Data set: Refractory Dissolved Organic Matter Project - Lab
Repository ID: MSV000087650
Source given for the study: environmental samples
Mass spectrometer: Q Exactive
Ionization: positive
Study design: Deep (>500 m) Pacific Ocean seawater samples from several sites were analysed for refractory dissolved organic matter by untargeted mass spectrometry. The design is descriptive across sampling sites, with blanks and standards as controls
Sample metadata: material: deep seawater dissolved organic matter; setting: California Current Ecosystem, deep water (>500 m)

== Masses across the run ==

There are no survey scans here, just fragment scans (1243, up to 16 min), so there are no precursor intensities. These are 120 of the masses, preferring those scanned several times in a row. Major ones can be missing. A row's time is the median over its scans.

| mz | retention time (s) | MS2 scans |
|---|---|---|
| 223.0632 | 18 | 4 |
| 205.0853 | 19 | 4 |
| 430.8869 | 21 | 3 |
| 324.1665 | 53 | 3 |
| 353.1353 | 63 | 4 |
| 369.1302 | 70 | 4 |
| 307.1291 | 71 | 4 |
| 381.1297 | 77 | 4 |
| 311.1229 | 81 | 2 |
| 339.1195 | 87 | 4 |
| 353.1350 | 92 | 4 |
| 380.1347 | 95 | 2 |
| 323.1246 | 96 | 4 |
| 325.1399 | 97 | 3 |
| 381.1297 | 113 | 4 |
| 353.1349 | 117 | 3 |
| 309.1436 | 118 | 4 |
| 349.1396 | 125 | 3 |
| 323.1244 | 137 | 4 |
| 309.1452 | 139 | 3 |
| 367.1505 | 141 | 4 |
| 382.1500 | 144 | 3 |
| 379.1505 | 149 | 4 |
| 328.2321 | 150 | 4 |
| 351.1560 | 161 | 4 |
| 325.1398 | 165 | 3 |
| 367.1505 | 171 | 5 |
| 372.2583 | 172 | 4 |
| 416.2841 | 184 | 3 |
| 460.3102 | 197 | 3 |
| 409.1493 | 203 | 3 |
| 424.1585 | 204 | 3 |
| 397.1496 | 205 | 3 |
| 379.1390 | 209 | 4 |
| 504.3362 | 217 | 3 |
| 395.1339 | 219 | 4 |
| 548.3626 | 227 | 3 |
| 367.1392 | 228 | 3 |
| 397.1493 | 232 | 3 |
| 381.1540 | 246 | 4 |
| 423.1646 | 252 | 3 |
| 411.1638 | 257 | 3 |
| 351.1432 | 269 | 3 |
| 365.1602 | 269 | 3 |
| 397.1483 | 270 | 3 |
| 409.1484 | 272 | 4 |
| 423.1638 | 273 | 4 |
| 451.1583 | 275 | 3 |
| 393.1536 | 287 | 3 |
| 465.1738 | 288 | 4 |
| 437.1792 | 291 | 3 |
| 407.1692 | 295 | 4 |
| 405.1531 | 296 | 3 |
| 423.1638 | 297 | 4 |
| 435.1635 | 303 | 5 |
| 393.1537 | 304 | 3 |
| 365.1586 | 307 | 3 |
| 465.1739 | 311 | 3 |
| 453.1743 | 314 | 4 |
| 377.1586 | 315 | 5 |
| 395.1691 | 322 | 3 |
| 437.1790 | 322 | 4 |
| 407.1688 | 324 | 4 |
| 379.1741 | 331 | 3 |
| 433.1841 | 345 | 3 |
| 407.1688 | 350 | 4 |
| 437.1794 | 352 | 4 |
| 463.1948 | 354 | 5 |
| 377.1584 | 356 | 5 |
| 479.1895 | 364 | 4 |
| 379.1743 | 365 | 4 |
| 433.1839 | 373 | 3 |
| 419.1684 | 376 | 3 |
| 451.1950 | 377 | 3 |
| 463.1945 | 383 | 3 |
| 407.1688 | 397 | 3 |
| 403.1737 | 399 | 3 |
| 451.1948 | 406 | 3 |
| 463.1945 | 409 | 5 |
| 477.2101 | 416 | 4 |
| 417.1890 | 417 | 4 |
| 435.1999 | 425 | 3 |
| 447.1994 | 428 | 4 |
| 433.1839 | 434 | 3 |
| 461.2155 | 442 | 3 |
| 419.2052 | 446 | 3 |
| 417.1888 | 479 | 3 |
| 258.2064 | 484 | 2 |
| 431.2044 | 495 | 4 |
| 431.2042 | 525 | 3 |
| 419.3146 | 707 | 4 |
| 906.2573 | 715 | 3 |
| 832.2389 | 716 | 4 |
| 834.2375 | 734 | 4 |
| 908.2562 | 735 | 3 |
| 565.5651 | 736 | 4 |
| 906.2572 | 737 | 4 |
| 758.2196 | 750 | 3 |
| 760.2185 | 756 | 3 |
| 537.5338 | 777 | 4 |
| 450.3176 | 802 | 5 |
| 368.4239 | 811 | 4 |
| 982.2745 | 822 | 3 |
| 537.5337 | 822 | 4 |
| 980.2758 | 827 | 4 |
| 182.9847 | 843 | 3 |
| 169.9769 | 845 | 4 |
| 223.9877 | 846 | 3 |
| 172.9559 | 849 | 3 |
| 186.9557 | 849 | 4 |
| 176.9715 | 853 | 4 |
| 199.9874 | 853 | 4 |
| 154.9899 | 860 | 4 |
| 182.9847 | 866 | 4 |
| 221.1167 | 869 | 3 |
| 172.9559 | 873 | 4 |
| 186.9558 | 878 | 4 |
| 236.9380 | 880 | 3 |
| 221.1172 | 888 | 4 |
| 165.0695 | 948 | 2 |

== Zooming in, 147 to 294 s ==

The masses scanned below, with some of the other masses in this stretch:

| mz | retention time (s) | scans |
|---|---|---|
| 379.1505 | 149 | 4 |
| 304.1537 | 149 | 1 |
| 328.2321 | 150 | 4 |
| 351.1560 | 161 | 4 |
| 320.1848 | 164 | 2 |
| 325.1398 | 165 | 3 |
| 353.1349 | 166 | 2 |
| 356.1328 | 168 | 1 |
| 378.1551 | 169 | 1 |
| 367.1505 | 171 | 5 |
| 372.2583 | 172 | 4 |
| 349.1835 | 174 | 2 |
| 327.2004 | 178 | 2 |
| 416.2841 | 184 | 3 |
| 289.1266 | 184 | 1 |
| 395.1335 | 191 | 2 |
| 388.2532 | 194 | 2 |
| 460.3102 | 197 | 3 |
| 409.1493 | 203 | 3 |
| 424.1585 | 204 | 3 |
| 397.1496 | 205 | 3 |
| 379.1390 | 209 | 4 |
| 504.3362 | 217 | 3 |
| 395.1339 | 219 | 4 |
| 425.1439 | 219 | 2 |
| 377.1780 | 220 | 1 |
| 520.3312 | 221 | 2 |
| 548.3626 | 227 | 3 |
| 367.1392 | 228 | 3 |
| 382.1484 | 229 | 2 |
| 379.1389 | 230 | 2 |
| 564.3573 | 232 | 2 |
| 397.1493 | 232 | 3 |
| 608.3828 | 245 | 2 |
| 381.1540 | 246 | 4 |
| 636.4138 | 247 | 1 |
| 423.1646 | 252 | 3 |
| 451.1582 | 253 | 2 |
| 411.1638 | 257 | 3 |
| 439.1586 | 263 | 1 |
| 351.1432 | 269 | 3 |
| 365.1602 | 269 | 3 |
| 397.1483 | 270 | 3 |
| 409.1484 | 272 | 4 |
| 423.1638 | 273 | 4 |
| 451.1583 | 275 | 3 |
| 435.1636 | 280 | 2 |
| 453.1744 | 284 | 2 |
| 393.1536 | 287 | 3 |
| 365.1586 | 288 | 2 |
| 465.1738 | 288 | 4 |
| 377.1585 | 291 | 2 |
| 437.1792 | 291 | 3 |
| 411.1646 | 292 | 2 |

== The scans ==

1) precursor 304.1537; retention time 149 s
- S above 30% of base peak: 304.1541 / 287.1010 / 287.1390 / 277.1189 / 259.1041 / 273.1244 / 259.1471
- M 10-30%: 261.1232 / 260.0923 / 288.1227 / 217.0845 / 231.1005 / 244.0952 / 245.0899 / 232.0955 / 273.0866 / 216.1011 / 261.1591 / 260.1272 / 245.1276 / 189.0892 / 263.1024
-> Unknown.

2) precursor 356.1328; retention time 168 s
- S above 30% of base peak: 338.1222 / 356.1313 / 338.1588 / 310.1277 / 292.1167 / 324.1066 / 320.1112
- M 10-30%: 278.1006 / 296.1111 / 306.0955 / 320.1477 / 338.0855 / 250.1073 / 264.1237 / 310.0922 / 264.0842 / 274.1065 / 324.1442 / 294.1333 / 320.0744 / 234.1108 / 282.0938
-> Likely formula C16H21NO8 ([M+H]+, ion C16H22NO8+).

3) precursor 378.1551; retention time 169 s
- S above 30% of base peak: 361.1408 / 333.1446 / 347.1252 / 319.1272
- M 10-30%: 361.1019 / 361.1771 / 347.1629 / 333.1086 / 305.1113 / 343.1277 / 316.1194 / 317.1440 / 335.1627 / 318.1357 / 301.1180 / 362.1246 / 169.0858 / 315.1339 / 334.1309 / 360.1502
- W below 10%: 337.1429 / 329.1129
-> Not annotated.

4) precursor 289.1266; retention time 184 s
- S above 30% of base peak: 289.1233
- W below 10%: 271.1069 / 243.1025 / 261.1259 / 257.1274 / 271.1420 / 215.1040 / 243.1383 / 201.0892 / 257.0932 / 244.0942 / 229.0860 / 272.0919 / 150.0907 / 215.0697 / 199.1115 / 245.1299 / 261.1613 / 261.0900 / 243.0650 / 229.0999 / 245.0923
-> Small ions: 150.0907 C9H12NO+.

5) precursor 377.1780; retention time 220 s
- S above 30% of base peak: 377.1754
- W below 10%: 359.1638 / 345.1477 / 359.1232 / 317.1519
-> Tentative composition C15H30NaO9+. This ion alone may not settle the call.

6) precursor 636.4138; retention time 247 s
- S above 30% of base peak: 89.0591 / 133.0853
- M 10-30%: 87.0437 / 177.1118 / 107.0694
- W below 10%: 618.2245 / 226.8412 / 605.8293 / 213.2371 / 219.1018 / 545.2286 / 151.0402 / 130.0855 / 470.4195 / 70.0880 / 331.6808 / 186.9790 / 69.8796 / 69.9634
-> Assigned ions: 133.0853 C6H13O3+, 89.0591 C4H9O2+. Likely formula C28H58O14 ([M+NH4]+, ion C28H62NO14+). Likely class: Organooxygen compounds.
Structure candidates for C28H58O14 [M+NH4]+, most likely first:
  CCOCCOCCOCCOCCOCCOCCOCCOCCOCCOCCOCCOCCOCCO: 0.19
  OCCOCCOCCOCCOCCOCCOCCCCOCCOCCOCCOCCOCCOCCO (in silico): 0.13
  none of these: 0.68

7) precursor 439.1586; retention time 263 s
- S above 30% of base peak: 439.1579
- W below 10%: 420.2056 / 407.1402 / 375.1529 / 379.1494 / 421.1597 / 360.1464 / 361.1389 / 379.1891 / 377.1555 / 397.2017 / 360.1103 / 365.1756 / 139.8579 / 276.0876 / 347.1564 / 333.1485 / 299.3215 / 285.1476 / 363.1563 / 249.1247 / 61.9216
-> Tentative composition C21H27O10+. This ion alone may not settle the call.

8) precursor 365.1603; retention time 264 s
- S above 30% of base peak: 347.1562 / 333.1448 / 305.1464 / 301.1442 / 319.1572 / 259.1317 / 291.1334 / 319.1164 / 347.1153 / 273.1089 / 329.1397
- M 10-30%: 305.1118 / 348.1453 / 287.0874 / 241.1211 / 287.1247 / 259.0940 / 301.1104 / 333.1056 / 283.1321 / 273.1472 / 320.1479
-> Likely metal adduct ion. This scan alone may not settle the call.

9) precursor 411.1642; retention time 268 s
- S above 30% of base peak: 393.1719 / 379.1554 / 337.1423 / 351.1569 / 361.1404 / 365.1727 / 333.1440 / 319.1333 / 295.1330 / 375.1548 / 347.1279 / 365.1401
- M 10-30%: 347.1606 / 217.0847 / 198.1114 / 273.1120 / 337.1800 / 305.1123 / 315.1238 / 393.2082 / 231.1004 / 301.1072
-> Tentative composition C20H27O9+. This ion alone may not settle the call.

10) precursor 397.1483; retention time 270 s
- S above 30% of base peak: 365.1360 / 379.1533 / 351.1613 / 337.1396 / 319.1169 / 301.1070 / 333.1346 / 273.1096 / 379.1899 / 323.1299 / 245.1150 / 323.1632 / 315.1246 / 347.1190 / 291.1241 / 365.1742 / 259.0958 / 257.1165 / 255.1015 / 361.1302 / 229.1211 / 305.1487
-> Tentative composition C19H25O9+. This scan alone may not settle the call.

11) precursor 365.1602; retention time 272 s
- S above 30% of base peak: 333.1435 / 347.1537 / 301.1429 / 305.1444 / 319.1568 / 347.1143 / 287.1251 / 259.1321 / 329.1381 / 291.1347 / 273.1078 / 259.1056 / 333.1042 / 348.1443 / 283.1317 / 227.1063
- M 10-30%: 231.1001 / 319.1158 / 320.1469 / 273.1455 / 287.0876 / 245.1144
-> Likely formula C19H24O7 ([M+H]+, ion C19H25O7+).

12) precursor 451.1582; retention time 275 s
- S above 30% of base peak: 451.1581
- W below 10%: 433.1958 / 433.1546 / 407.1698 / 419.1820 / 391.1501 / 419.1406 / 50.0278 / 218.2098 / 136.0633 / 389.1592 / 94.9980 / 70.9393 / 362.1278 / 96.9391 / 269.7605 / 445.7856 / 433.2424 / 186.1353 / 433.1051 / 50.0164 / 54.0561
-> The ion is C22H27O10+. This scan alone may not settle the call.

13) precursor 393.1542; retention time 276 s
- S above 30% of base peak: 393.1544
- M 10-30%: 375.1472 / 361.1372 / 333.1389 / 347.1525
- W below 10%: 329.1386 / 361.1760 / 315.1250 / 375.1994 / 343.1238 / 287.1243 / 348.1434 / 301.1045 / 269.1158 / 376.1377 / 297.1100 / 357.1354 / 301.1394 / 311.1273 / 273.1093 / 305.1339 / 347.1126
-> Tentative composition C20H25O8+.

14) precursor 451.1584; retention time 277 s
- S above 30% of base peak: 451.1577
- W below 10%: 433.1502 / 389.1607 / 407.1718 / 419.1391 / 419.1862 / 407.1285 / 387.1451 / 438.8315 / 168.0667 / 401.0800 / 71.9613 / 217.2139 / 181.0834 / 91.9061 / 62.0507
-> The ion is C22H27O10+. This scan alone may not settle the call.

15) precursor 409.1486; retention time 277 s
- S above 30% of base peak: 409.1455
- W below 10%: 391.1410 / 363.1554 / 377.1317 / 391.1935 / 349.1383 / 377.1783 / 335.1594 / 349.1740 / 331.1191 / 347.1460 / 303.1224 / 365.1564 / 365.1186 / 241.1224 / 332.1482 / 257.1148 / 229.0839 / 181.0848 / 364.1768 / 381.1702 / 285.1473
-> The ion is C20H25O9+. This scan alone may not settle the call.

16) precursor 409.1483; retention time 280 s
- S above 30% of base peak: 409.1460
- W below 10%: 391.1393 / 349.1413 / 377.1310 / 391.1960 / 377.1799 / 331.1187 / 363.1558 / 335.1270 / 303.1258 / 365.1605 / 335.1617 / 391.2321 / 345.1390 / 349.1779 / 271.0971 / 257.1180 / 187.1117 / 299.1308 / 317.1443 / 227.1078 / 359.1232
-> The ion is C20H25O9+. This scan alone may not settle the call.

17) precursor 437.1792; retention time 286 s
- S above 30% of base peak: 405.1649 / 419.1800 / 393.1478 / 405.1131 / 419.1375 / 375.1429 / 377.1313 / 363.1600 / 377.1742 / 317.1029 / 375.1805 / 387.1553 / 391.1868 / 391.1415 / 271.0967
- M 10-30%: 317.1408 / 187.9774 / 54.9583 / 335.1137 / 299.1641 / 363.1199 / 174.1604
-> Tentative composition C22H29O9+. This scan alone may not settle the call.

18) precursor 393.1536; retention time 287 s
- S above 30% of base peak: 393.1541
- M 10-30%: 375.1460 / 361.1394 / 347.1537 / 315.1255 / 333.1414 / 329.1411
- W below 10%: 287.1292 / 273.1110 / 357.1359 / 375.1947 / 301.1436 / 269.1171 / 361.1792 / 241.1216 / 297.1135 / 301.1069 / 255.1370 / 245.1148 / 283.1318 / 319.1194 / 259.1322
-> The ion is C20H25O8+. This scan alone may not settle the call.

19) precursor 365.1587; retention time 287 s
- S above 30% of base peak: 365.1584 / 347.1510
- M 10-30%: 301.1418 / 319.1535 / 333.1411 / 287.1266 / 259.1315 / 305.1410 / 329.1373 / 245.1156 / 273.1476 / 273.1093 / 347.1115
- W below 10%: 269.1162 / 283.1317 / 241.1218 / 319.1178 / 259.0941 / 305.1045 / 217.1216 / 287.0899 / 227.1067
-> Likely formula C19H24O7 ([M+H]+, ion C19H25O7+).

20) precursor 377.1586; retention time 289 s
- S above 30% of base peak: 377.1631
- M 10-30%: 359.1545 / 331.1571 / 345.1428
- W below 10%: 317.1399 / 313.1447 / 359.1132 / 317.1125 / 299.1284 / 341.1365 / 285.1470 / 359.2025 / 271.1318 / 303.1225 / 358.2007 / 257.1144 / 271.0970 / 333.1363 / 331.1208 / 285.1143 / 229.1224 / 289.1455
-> Neutral losses: 2 H2O to 341.1365.

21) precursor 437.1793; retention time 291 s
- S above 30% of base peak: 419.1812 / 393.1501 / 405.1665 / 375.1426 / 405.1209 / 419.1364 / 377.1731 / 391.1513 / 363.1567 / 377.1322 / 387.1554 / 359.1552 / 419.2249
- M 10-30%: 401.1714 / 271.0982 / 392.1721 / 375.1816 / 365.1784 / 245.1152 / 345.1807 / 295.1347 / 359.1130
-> Tentative composition C22H29O9+. This scan alone may not settle the call.

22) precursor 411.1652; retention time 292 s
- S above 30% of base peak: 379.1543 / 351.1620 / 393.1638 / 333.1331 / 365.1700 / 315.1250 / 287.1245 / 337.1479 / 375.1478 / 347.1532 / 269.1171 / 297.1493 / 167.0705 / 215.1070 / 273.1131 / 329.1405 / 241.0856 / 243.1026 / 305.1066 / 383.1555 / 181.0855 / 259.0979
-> Tentative composition C20H27O9+. This scan alone may not settle the call.

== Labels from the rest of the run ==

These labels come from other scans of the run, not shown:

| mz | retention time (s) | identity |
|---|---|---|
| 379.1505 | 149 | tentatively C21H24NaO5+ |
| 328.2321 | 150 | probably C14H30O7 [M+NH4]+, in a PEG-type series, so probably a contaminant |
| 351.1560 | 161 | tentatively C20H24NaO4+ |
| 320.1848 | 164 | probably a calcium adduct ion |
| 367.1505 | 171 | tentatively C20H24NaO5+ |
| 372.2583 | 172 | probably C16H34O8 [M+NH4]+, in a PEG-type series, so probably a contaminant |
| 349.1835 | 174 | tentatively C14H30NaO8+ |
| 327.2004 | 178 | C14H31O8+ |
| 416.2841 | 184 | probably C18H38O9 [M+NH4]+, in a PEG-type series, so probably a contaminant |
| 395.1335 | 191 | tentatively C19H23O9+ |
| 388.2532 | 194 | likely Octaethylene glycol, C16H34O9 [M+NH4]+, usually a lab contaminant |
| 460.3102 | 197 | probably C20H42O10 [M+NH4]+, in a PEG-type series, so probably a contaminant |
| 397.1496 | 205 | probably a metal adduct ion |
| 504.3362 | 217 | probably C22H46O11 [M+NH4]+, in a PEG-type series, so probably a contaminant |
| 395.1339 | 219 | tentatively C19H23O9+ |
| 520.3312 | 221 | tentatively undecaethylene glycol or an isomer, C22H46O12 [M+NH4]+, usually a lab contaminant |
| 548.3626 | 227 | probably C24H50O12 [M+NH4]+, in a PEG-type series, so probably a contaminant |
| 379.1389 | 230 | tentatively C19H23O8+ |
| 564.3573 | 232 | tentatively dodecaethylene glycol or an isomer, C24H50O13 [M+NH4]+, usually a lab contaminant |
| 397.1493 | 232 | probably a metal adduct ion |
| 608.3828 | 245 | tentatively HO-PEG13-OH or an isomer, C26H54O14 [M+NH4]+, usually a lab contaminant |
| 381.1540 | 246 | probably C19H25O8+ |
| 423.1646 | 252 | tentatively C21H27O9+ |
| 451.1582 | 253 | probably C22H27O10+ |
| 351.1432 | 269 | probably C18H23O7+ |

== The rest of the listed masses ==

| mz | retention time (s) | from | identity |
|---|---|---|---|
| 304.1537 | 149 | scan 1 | unknown |
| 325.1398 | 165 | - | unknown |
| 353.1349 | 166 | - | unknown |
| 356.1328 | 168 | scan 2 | probably C16H21NO8 [M+H]+ |
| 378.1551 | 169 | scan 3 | unknown |
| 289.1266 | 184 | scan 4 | unknown |
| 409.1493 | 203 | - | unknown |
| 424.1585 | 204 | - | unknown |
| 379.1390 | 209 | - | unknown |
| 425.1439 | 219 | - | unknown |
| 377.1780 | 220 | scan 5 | tentatively C15H30NaO9+ |
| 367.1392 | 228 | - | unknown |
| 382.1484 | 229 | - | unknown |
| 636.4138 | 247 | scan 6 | probably C28H58O14 [M+NH4]+, in a PEG-type series, so probably a contaminant |
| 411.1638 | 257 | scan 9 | tentatively C20H27O9+ |
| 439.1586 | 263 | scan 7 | tentatively C21H27O10+ |
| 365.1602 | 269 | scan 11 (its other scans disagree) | probably C19H24O7 [M+H]+ |
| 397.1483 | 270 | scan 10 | tentatively C19H25O9+ |
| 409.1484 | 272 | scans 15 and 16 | probably C20H25O9+ |
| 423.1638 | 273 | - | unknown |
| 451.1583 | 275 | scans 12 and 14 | probably C22H27O10+ |
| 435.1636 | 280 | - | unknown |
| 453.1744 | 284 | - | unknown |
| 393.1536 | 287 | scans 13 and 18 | tentatively C20H25O8+ |
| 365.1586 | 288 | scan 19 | probably C19H24O7 [M+H]+ |
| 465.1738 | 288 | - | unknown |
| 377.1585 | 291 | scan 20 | unknown |
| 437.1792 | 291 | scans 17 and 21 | tentatively C22H29O9+ |
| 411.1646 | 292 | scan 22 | tentatively C20H27O9+ |